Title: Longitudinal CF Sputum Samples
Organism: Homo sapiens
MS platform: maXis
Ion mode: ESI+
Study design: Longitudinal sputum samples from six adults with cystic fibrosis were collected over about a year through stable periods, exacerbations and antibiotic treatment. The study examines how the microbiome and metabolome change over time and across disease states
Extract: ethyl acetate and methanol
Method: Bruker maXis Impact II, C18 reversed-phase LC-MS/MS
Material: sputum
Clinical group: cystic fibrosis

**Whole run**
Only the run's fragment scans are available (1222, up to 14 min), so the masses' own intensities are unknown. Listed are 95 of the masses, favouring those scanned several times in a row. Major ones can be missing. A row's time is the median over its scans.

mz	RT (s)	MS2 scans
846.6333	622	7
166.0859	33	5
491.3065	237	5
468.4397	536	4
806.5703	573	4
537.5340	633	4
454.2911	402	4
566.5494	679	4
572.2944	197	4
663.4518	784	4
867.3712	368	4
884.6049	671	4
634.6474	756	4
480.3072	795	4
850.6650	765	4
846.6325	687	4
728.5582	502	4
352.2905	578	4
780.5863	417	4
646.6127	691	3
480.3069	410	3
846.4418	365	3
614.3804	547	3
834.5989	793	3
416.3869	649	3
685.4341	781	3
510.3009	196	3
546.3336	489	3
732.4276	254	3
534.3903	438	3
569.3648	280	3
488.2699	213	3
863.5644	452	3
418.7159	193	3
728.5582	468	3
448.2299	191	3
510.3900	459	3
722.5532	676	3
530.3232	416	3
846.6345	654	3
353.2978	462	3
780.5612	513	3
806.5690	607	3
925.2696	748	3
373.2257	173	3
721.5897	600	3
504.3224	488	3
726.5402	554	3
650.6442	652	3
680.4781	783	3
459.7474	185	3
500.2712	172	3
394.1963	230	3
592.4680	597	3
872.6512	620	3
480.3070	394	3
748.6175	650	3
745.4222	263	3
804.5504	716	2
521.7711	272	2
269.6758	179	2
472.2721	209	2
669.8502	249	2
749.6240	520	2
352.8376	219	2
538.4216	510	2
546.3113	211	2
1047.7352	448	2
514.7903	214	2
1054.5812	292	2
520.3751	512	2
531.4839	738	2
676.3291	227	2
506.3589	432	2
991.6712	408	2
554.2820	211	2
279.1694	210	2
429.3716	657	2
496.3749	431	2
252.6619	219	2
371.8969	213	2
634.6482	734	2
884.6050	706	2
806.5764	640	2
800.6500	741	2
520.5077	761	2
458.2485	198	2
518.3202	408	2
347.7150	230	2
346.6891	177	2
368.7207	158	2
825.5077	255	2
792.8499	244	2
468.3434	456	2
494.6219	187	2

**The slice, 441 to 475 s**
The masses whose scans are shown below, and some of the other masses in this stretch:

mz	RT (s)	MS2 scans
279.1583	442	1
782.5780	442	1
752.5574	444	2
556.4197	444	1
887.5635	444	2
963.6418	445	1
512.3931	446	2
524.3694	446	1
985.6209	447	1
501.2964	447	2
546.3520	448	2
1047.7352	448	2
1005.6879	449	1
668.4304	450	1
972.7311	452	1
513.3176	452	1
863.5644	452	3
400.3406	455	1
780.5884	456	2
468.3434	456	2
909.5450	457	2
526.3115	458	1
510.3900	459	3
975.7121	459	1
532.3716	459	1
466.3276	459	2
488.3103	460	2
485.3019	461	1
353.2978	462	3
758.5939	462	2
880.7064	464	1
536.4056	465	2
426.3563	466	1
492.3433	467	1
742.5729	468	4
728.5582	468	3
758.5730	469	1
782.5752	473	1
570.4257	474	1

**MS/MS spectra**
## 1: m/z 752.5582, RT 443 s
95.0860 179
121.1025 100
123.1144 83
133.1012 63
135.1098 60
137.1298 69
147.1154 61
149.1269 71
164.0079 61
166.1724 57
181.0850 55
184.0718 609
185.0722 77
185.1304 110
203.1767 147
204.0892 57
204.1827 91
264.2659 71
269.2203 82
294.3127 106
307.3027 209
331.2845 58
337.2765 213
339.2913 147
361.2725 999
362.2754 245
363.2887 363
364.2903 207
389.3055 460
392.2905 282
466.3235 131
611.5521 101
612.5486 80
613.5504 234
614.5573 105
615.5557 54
Composition C43H79NO7P+; not identified further. Likely class: Glycerophospholipids.
Peak assignments: 612.5486 = C37H75NO3P+ (loss of C6H4O4); 611.5521 = C38H76O3P+ (loss of C5H3NO4); 392.2905 = C20H43NO4P+; 389.3055 = C25H41O3+; 363.2887 = C23H39O3+; 361.2725 = C23H37O3+; 339.2913 = C24H37N+•; 337.2765 = C24H35N+•; 331.2845 = C19H39O4+; 181.0850 = C10H13O3+; 147.1154 = C11H15+; 133.1012 = C10H13+; 95.0860 = C7H11+

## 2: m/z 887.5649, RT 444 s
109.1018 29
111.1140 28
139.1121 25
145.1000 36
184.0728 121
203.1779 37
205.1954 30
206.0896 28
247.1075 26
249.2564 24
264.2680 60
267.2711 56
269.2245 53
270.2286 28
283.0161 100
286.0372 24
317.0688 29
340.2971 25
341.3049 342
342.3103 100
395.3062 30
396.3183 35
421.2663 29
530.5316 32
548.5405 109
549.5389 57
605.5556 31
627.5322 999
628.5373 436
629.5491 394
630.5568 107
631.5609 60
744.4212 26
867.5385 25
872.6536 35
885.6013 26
Likely formula C47H83O13P ([M+H]+, ion C47H84O13P+). Likely class: Glycerophospholipids.
Peak assignments: 630.5568 = C41H74O4+•; 629.5491 = C41H73O4+; 627.5322 = C41H71O4+; 549.5389 = C40H69+; 341.3049 = C21H41O3+; 283.0161 = C15H8O4P+; 269.2245 = C20H29+

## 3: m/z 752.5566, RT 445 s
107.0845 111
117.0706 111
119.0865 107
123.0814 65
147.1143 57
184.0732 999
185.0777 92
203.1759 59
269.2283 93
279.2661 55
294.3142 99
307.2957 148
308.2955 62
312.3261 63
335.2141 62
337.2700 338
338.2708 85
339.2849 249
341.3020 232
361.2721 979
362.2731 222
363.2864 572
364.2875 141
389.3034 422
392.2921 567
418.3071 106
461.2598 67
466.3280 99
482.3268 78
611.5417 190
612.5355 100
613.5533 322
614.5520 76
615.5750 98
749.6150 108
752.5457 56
Composition C43H79NO7P+; not identified further.
Peak assignments: 613.5533 = C41H73O3+ (loss of C2H6NO4P); 612.5355 = C40H70NO3+ (loss of C3H9O4P); 466.3280 = C23H49NO6P+; 418.3071 = C22H45NO4P+; 389.3034 = C25H41O3+; 361.2721 = C23H37O3+; 312.3261 = C20H42NO+; 294.3142 = C20H40N+; 279.2661 = C19H35O+; 107.0845 = C8H11+

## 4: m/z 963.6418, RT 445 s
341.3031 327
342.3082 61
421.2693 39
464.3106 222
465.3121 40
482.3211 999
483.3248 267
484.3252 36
Composition C46H97N2O14P2+; not identified further. Likely class: Glycerophospholipids.
Peak assignments: 464.3106 = C23H47NO6P+; 341.3031 = C21H41O3+

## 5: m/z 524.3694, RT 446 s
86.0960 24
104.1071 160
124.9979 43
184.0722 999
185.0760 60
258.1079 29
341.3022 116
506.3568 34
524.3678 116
Fragments are those of a lysophosphatidylcholine. Mass fits LPC 18:0, C26H54NO7P, as [M+H]+.
Peak assignments: 524.3678 = precursor; 104.1071 = C5H14NO+

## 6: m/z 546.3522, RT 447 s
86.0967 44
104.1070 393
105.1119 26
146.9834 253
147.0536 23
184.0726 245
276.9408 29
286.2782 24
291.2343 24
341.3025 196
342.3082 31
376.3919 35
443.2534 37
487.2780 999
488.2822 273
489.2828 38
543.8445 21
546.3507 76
Elutes with scan 5, and the two masses fit one molecule, C26H54NO7P, as [M+H]+ there and [M+Na]+ here. Level 3: C26H54NO7P | [M+Na]+ | LPC 18:0 or isomer.
Peak assignments: 546.3507 = precursor; 487.2780 = C23H45NaO7P+ (loss of C3H9N); 443.2534 = C21H41NaO6P+ (loss of C5H13NO); 341.3025 = C21H41O3+; 146.9834 = C4H4O4P+; 104.1070 = C5H14NO+

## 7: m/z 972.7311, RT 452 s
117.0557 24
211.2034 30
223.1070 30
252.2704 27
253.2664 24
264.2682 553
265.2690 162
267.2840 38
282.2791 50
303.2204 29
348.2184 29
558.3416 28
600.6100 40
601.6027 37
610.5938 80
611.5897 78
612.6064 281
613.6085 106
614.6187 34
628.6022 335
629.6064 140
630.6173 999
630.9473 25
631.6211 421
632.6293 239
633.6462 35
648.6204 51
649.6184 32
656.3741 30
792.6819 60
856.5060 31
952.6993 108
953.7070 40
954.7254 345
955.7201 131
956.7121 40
Likely formula C54H101NO13 ([M+H]+, ion C54H102NO13+). Likely class: Sphingolipids.
Peak assignments: 954.7254 = C54H100NO12+ (loss of H2O); 792.6819 = C52H90NO4+; 632.6293 = C42H82NO2+; 630.6173 = C42H80NO2+; 628.6022 = C42H78NO2+; 612.6064 = C42H78NO+; 282.2791 = C18H36NO+; 264.2682 = C18H34N+

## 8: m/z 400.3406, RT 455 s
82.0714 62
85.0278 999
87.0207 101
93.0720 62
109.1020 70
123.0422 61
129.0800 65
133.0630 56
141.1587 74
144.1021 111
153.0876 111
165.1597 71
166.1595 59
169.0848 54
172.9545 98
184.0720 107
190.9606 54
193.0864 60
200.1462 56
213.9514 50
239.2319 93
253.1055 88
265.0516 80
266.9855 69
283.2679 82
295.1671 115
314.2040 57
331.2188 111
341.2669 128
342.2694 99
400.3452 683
Level 3: CAR 16:0 | C23H45NO4 | [M+H]+.
Peak assignments: 400.3452 = precursor; 341.2669 = C20H37O4+ (loss of C3H9N); 169.0848 = C9H13O3+; 166.1595 = C11H20N+; 144.1021 = C7H14NO2+; 85.0278 = C4H5O2+

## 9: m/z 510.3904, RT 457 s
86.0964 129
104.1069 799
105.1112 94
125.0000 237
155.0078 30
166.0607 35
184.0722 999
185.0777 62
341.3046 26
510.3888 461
Lipid LPC O-18:0 (C26H56NO6P, [M+H]+), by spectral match.
Peak assignments: 510.3888 = precursor; 125.0000 = C2H6O4P+; 104.1069 = C5H14NO+; 86.0964 = C5H12N+

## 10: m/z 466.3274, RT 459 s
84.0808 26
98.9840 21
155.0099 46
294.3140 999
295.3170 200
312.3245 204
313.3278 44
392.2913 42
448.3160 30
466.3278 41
Composition C23H49NO6P+; not identified further. Likely class: Glycerophospholipids.
Peak assignments: 466.3278 = precursor; 392.2913 = C20H43NO4P+ (loss of C3H6O2); 312.3245 = C20H42NO+ (loss of C3H7O5P); 294.3140 = C20H40N+ (loss of C3H9O6P); 155.0099 = C3H8O5P+

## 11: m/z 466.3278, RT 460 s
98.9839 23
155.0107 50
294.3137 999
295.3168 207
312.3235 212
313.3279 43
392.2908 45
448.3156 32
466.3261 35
Likely formula C23H48NO6P ([M+H]+, ion C23H49NO6P+). Likely class: Glycerophospholipids.
Peak assignments: 466.3261 = precursor; 392.2908 = C20H43NO4P+ (loss of C3H6O2); 294.3137 = C20H40N+ (loss of C3H9O6P); 155.0107 = C3H8O5P+
Structure candidates for C23H48NO6P [M+H]+, most likely first: 0.09 CCCCCCCCC=CCCCCCCCCNCCOP(=O)(O)OCC(O)CO (in silico); 0.91 other

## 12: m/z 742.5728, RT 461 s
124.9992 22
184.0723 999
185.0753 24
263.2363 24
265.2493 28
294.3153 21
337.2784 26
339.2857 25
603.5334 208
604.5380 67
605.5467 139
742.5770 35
Level 3: PC O-34:3 | C42H80NO7P | [M+H]+.
Peak assignments: 742.5770 = precursor; 605.5467 = C39H73O4+ (loss of C3H8NO3P); 603.5334 = C39H71O4+ (loss of C3H10NO3P)

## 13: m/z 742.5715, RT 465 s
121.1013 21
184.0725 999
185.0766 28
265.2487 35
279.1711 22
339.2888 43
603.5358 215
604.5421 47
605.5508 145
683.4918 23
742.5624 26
[M+H]+ of PC O-34:3, C42H80NO7P (rule-based lipid annotation).
Peak assignments: 605.5508 = C39H73O4+ (loss of C3H8NO3P); 603.5358 = C39H71O4+ (loss of C3H10NO3P); 339.2888 = C21H39O3+

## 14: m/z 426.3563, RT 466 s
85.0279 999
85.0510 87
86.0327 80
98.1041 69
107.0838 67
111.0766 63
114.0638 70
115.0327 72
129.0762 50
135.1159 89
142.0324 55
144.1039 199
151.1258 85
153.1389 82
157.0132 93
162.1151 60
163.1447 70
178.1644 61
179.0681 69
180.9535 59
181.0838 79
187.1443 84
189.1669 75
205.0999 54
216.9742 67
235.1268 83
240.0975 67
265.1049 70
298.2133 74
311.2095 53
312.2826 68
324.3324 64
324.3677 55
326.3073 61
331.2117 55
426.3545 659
Composition C25H48NO4+; not identified further.
Peak assignments: 426.3545 = precursor; 135.1159 = C10H15+; 85.0279 = C4H5O2+

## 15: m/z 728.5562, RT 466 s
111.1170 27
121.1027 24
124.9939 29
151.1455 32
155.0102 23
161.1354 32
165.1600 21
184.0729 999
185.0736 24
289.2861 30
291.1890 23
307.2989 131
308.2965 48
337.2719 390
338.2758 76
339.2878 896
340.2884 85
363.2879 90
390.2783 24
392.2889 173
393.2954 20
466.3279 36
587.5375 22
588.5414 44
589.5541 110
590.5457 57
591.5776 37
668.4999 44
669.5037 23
Composition C41H79NO7P+; not identified further.
Peak assignments: 668.4999 = C38H71NO6P+ (loss of C3H8O); 589.5541 = C39H73O3+ (loss of C2H6NO4P); 363.2879 = C23H39O3+; 339.2878 = C21H39O3+; 337.2719 = C21H37O3+; 307.2989 = C21H39O+

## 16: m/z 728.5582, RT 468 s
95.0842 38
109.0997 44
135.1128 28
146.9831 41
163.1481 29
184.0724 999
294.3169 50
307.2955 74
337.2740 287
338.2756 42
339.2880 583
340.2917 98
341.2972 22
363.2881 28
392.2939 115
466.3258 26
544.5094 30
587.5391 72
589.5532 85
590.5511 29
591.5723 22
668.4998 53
Composition C41H79NO7P+; not identified further.
Peak assignments: 668.4998 = C38H71NO6P+ (loss of C3H8O); 589.5532 = C39H73O3+ (loss of C2H6NO4P); 587.5391 = C39H71O3+ (loss of C2H8NO4P); 392.2939 = C27H38NO+; 339.2880 = C21H39O3+; 337.2740 = C21H37O3+; 146.9831 = C4H4O4P+

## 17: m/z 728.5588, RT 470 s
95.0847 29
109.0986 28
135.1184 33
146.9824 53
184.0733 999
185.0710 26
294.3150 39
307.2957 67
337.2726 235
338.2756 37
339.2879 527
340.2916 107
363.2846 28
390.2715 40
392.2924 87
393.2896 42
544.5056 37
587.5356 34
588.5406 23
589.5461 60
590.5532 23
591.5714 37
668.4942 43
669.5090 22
Composition C41H79NO7P+; not identified further. Likely class: Glycerophospholipids.
Peak assignments: 339.2879 = C21H39O3+; 337.2726 = C21H37O3+

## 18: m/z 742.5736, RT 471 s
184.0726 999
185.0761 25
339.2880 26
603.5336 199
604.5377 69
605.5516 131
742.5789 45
Lipid: PC O-34:3 (C42H80NO7P, [M+H]+).
Peak assignments: 742.5789 = precursor; 605.5516 = C39H73O4+ (loss of C3H8NO3P); 603.5336 = C39H71O4+ (loss of C3H10NO3P)

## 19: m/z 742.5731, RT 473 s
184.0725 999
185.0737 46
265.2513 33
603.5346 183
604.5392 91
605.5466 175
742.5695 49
ether phosphatidylcholine; PC O-34:3; C42H80NO7P; [M+H]+.
Peak assignments: 742.5695 = precursor; 605.5466 = C39H73O4+ (loss of C3H8NO3P); 604.5392 = C35H75NO4P+ (loss of C7H6O3); 603.5346 = C39H71O4+ (loss of C3H10NO3P)

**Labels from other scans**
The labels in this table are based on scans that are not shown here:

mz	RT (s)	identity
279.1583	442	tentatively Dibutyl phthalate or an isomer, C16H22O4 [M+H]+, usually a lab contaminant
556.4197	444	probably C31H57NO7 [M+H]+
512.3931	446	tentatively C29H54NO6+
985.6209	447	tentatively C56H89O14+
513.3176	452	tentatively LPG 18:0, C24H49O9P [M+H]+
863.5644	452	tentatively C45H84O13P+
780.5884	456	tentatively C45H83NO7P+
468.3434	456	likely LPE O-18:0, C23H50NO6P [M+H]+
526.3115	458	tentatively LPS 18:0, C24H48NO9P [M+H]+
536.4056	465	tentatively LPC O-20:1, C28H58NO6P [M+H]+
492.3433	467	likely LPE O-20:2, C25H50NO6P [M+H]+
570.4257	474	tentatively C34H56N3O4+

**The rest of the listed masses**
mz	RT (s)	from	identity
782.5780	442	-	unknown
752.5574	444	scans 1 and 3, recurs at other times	C43H79NO7P+ (perhaps background, or a peak's tail)
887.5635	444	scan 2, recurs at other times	probably C47H83O13P [M+H]+ (perhaps background, or a peak's tail)
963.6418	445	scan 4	C46H97N2O14P2+
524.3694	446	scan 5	LPC 18:0, C26H54NO7P [M+H]+
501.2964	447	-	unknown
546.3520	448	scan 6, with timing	probably [M+Na]+ of the molecule that gives 524.3694 (LPC 18:0)
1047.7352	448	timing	probably [2M+H]+ of the molecule that gives 524.3694 (LPC 18:0)
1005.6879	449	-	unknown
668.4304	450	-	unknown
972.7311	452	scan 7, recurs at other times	probably C54H101NO13 [M+H]+ (perhaps background, or a peak's tail)
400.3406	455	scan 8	CAR 16:0, C23H45NO4 [M+H]+
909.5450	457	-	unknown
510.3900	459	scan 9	putatively LPC O-18:0, C26H56NO6P [M+H]+
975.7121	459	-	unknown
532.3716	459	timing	probably [M+Na]+ of the molecule that gives 510.3900 (putatively LPC O-18:0)
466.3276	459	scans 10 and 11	probably C23H48NO6P [M+H]+
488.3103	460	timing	probably [M+Na]+ of the molecule that gives 466.3276 (C23H48NO6P)
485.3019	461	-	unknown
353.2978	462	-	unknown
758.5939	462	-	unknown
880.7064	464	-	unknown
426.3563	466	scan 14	C25H48NO4+
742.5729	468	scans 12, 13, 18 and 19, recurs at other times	PC O-34:3, C42H80NO7P [M+H]+ (perhaps background, or a peak's tail)
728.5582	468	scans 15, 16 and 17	C41H79NO7P+
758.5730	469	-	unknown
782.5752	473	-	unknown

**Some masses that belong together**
- At 446 s, 3 masses probably come from one molecule, LPC 18:0 (C26H54NO7P): 524.3694 [M+H]+, 546.3520 [M+Na]+ and 1047.7352 [2M+H]+.
- At 459 s, 2 masses probably come from one molecule, putatively LPC O-18:0 (C26H56NO6P): 510.3900 [M+H]+ and 532.3716 [M+Na]+.
- At 459 s, 2 masses probably come from one molecule, C23H48NO6P: 466.3276 [M+H]+ and 488.3103 [M+Na]+.